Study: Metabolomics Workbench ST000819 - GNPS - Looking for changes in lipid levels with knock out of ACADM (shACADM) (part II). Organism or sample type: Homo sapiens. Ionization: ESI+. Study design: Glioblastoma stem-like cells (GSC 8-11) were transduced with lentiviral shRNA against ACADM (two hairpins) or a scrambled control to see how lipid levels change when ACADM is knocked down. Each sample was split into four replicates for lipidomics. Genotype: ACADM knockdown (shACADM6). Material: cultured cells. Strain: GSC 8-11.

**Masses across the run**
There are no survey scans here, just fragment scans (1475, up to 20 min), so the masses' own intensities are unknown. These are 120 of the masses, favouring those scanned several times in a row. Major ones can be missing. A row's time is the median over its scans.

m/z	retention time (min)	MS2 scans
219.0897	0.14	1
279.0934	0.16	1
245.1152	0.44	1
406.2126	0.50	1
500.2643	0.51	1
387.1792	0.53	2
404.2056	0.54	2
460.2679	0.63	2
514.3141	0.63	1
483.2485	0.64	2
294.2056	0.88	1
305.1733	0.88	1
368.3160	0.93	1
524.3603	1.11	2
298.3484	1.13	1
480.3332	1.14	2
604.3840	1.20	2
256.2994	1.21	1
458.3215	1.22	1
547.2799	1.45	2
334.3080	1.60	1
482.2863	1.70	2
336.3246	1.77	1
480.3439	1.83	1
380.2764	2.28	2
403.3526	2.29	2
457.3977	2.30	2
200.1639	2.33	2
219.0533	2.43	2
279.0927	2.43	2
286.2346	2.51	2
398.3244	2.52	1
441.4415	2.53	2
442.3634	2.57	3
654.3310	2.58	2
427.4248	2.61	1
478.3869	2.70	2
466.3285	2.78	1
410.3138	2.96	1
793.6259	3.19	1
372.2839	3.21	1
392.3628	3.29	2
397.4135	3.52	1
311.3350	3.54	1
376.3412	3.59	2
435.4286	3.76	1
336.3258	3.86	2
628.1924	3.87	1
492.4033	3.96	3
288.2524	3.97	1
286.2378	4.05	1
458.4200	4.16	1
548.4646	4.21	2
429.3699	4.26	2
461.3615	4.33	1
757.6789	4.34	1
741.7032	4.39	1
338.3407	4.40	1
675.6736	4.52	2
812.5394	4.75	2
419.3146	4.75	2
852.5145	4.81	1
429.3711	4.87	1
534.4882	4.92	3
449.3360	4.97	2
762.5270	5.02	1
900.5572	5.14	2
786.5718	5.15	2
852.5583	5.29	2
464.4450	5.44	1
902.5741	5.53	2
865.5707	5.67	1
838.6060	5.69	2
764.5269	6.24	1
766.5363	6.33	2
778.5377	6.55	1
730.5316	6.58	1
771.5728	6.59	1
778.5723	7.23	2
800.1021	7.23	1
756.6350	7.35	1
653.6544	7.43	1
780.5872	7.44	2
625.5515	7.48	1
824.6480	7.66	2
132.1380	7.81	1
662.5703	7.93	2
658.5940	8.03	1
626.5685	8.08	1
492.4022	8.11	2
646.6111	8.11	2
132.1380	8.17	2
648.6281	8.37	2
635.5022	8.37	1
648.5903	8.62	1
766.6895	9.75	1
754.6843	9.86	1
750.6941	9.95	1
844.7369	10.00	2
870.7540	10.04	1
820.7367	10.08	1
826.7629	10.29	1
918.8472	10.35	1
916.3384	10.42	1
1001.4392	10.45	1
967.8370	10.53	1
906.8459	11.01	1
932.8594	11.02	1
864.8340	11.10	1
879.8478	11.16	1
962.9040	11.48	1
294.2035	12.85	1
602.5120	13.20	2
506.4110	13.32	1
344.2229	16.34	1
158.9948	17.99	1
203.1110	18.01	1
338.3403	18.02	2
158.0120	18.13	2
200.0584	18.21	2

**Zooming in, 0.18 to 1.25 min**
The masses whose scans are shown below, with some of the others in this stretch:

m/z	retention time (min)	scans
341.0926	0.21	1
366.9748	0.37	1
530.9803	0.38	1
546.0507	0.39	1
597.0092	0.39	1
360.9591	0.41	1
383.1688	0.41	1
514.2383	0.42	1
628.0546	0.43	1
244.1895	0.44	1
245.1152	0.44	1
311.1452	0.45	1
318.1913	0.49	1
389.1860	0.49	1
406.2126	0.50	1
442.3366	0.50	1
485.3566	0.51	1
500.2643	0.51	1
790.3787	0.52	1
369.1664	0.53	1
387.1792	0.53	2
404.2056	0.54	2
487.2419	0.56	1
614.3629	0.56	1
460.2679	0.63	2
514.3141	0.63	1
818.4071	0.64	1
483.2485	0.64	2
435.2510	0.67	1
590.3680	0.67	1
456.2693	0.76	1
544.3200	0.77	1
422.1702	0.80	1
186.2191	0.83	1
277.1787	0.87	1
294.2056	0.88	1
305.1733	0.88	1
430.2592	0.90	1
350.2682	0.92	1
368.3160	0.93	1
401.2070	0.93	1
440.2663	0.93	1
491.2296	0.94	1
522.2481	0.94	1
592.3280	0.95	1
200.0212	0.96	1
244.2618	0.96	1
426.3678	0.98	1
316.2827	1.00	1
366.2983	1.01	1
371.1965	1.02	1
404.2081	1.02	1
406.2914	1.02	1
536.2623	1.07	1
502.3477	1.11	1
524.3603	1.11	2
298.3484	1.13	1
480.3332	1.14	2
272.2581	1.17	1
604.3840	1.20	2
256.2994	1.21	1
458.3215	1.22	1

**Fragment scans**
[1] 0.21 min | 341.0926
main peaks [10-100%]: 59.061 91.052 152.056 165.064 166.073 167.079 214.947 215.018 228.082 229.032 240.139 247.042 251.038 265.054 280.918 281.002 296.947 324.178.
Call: Best ion formula, uncertain: C19H18O4P+.

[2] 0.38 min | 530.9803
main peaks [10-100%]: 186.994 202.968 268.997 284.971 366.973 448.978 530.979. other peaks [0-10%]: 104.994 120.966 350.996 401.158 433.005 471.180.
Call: Likely inorganic or metal-containing ion. Confidence 0.80.

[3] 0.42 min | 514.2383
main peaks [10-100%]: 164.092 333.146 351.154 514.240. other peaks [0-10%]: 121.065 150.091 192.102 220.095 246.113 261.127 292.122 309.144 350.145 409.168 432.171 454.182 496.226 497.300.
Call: Likely N-Acetylpuromycin, COc1ccc(CC(NC(C)=O)C(=O)NC2C(CO)OC(n3cnc4c(N(C)C)ncnc43)C2O)cc1 (C24H31N7O6, [M+H]+). Confidence 0.77. Class: Purine nucleosides.
Assigned peaks:
- 121.065 C8H9O+ methoxybenzyl
- 150.091 C9H12NO+
- 192.102 C11H14NO2+ from *C(Cc1ccc(OC)cc1)NC(C)=O
- 261.127 C19H17O+
- 514.240 precursor
Chance of each structure for C24H31N7O6 [M+H]+:
- N-Acetylpuromycin, COc1ccc(CC(NC(C)=O)C(=O)NC2C(CO)OC(n3cnc4c(N(C)C)ncnc43)C2O)cc1, p=77%
- other, p=23%

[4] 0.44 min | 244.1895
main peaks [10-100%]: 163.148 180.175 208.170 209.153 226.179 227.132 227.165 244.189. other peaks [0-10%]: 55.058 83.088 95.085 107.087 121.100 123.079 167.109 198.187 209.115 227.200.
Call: Precursor loses H2O to 226.179, H2O + NH3 to 209.153, CH2O2 + H2O to 180.175. Candidate ion formulas, none certain: C13H26NO3+ 0.96. Top candidate: [M+H]+ of C13H25NO3. Under C13H26NO3+: fragment formulas: 226.179 C13H24NO2+, 209.153 C13H21O2+, 208.170 C13H22NO+, 180.175 C12H22N+, 163.148 C12H19+, 121.100 C9H13+, 95.085 C7H11+.

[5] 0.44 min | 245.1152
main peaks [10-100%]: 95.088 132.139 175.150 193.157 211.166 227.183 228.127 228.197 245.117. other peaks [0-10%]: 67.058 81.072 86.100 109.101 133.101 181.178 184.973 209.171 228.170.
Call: Small ions: 133.101 C10H13+, 109.101 C8H13+.

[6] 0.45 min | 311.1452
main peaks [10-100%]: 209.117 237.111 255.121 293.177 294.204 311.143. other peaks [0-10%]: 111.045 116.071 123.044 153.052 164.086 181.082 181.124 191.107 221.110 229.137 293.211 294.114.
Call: Small ions: 116.071 C5H10NO2+, 111.045 C6H7O2+.

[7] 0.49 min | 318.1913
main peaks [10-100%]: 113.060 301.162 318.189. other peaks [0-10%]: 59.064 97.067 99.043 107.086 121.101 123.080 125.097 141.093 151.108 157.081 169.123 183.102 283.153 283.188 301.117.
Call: Best ion formula, uncertain: C15H28NO6+. The call may need more than this one scan.

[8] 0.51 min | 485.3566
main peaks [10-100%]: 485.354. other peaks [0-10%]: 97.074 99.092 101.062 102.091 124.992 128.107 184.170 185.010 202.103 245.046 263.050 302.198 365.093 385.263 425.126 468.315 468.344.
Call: Small ions: 128.107 C7H14NO+, 99.092 C5H11N2+.

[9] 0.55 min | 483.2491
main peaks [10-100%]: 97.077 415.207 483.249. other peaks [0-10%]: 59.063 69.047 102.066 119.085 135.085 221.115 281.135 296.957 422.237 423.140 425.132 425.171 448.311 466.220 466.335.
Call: Small ions: 119.085 C9H11+, 97.077 C5H9N2+.

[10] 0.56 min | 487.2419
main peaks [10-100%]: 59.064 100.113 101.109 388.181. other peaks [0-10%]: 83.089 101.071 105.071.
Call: Small ions: 101.071 C4H9N2O+, 100.113 C6H14N+.

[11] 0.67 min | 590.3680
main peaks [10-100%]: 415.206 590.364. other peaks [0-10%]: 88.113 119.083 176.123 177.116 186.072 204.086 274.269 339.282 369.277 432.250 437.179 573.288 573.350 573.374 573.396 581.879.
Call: Small ions: 88.113 C5H14N+.

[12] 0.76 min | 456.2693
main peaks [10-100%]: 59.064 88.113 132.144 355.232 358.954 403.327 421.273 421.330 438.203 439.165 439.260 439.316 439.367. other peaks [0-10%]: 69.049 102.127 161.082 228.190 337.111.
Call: Small ions: 102.127 C6H16N+.

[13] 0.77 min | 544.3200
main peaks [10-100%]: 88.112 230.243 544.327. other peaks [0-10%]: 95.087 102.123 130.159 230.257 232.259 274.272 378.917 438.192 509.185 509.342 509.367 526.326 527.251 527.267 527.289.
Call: Small ions: 130.159 C8H20N+, 88.112 C5H14N+.

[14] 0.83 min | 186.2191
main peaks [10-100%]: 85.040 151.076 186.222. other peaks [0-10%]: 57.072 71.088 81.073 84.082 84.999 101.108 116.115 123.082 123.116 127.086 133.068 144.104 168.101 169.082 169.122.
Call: Unassigned.

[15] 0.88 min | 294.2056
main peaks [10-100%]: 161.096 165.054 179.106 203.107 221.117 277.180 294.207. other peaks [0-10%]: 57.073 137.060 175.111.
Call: Composition C17H28NO3+; not identified further. Confidence 1.00. Class: Benzene and substituted derivatives.
Assigned peaks:
- 161.096 C11H13O+ (loss of C6H15NO2)
- 165.054 C9H9O3+ (loss of C8H19N)
- 175.111 C12H15O+ (loss of C5H13NO2)
- 179.106 C11H15O2+ (loss of C6H13NO)
- 221.117 C13H17O3+ (loss of C4H11N)
- 277.180 C17H25O3+ (loss of NH3)
- 294.207 precursor

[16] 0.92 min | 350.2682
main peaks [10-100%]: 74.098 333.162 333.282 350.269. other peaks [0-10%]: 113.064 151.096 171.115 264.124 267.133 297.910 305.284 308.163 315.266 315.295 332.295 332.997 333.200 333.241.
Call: Composition C21H36NO3+; not identified further.

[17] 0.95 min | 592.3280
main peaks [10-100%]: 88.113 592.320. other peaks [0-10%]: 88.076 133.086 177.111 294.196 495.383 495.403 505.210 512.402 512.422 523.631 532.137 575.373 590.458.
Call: Small ions: 88.113 C5H14N+, 88.076 C4H10NO+.

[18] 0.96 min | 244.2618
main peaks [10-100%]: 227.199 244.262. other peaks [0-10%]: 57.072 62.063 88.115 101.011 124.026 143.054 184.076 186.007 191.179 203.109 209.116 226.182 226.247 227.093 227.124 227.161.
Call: Unknown.

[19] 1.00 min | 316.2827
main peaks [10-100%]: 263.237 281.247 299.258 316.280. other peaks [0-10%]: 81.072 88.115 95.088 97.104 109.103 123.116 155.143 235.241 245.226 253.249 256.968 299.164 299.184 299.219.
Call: C18H38NO3+; most likely C18H34O3 as [M+NH4]+. No structure assigned. Confidence 0.96. Class: Fatty Acyls.
Assigned peaks:
- 235.241 C17H31+
- 245.226 C18H29+
- 263.237 C18H31O+ (loss of 2 H2O + NH3)
- 281.247 C18H33O2+ (loss of H2O + NH3)
- 299.258 C18H35O3+ (loss of NH3)
Chance of each structure for C18H34O3 [M+NH4]+:
- 10-Oxooctadecanoic acid, CCCCCCCCC(=O)CCCCCCCCC(=O)O, p=19%
- FA 18:1+1O, CCCCCCCCC1OC1CCCCCCCC(=O)O, p=13%
- 9-Oxooctadecanoic acid, CCCCCCCCCC(=O)CCCCCCCC(=O)O, p=10%
- 8-oxo-octadecanoic acid, CCCCCCCCCCC(=O)CCCCCCC(=O)O, p=3%
- 12-Oxooctadecanoic acid, CCCCCCC(=O)CCCCCCCCCCC(=O)O, p=3%
- other, p=52%

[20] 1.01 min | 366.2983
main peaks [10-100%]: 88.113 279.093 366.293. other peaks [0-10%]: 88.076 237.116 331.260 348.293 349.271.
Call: Candidate ion formulas, none certain: C22H40NO3+ 0.89. Under C22H40NO3+: assigned ions: 349.271 C22H37O3+, 88.113 C5H14N+.

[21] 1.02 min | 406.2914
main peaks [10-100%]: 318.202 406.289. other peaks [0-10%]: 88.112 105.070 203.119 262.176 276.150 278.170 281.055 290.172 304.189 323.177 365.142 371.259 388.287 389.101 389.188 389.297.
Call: Small ions: 105.070 C8H9+, 88.112 C5H14N+.

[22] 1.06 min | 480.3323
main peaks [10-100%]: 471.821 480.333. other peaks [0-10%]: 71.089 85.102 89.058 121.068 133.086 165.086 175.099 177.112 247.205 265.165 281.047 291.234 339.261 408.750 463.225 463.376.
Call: Small ions: 133.086 C6H13O3+, 85.102 C6H13+.

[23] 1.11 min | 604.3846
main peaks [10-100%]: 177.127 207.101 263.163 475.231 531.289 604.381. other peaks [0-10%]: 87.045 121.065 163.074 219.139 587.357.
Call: Likely Cc1cc(CCC(=O)OCCOCCOCCOC(=O)CCc2cc(C)c(O)c(C(C)(C)C)c2)cc(C(C)(C)C)c1O (C34H50O8, [M+NH4]+). Confidence 0.81.
Assigned peaks:
- 163.074 C10H11O2+
- 177.127 C12H17O+ from *Cc1cc(C)c(O)c(C(C)(C)C)c1
- 207.101 C12H15O3+
- 219.139 C14H19O2+ from *C(=O)CCc1cc(C)c(O)c(C(C)(C)C)c1
- 263.163 C16H23O3+ from *CCOC(=O)CCc1cc(C)c(O)c(C(C)(C)C)c1
- 475.231 C26H35O8+ (loss of C8H19N)
- 587.357 C34H51O8+ (loss of NH3)
- 604.381 precursor
Chance of each structure for C34H50O8 [M+NH4]+:
- Cc1cc(CCC(=O)OCCOCCOCCOC(=O)CCc2cc(C)c(O)c(C(C)(C)C)c2)cc(C(C)(C)C)c1O, p=81%
- Cc1cc(O)c(C(C)(C)C)cc1CCC(=O)OCCOCCOCCOC(=O)CCc1cc(C(C)(C)C)c(O)cc1C, p=5%
- other, p=14%

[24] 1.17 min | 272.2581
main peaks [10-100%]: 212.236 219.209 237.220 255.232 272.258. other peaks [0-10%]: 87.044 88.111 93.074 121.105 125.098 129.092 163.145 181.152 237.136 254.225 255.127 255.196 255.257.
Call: Composition C16H34NO2+; not identified further. Confidence 0.98.
Assigned peaks:
- 87.044 C4H7O2+ (loss of C12H27N)
- 212.236 C14H30N+ (loss of C2H4O2)
- 219.209 C16H27+ (loss of 2 H2O + NH3)
- 237.220 C16H29O+ (loss of H2O + NH3)
- 255.232 C16H31O2+ (loss of NH3)
- 272.258 precursor

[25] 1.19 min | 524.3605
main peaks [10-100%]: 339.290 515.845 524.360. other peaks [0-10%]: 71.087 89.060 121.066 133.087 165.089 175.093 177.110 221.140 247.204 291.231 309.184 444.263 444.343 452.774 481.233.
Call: Small ions: 121.066 C8H9O+, 89.060 C4H9O2+.

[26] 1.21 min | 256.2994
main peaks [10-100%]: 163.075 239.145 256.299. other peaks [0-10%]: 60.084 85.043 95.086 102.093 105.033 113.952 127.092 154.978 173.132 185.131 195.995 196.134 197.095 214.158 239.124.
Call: No annotation.

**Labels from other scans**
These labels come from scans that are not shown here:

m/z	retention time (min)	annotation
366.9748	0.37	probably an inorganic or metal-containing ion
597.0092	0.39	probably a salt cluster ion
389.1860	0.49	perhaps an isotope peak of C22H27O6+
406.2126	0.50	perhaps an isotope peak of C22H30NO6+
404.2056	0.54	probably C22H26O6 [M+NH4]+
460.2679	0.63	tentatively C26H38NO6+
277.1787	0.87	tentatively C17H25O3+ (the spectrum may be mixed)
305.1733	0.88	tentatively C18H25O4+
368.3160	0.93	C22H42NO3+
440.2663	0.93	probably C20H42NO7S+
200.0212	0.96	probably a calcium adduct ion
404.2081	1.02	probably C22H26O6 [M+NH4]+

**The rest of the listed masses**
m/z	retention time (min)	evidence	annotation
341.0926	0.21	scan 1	tentatively C19H18O4P+
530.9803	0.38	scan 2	probably an inorganic or metal-containing ion
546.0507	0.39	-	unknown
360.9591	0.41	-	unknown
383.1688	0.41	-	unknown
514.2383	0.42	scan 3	likely N-Acetylpuromycin, C24H31N7O6 [M+H]+
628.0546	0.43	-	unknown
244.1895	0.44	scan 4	unknown
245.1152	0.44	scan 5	unknown
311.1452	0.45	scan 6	unknown
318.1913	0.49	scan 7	tentatively C15H28NO6+
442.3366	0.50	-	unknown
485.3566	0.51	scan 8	unknown
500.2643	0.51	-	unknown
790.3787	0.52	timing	probably [2M+NH4]+ of the molecule that gives 404.2056 (C22H26O6)
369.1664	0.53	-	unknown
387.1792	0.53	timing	probably [M+H]+ of the molecule that gives 404.2056 (C22H26O6)
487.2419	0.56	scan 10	unknown
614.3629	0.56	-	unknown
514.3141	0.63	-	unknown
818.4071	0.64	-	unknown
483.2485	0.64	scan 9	unknown
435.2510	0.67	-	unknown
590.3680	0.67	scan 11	unknown
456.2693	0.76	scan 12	unknown
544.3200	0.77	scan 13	unknown
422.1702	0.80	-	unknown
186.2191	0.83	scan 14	unknown
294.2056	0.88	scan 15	C17H28NO3+
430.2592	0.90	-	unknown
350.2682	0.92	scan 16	probably C21H36NO3+
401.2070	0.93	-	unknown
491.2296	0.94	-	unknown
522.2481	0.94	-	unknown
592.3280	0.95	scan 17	unknown
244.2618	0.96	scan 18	unknown
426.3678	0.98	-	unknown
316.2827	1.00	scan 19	probably C18H34O3 [M+NH4]+
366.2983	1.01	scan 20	unknown
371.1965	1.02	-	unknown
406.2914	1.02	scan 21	unknown
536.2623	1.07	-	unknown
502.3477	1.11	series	likely a PEG-type polymer or detergent, in a series with steps of C2H4O
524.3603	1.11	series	likely a PEG-type polymer or detergent, in a series with steps of C2H4O
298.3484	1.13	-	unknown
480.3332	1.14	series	likely a PEG-type polymer or detergent, in a series with steps of C2H4O
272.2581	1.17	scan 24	C16H34NO2+
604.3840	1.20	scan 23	likely Cc1cc(CCC(=O)OCCOCCOCCOC(=O)CCc2cc(C)c(O)c(C(C)(C)C)c2)cc(C(C)(C)C)c1O, C34H50O8 [M+NH4]+, usually a lab contaminant
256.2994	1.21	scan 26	unknown
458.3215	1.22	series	likely a PEG-type polymer or detergent, in a series with steps of C2H4O

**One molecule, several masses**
- At 0.54 min, 3 masses probably come from one molecule, C22H26O6: 404.2056 [M+NH4]+, 387.1792 [M+H]+ and 790.3787 [2M+NH4]+.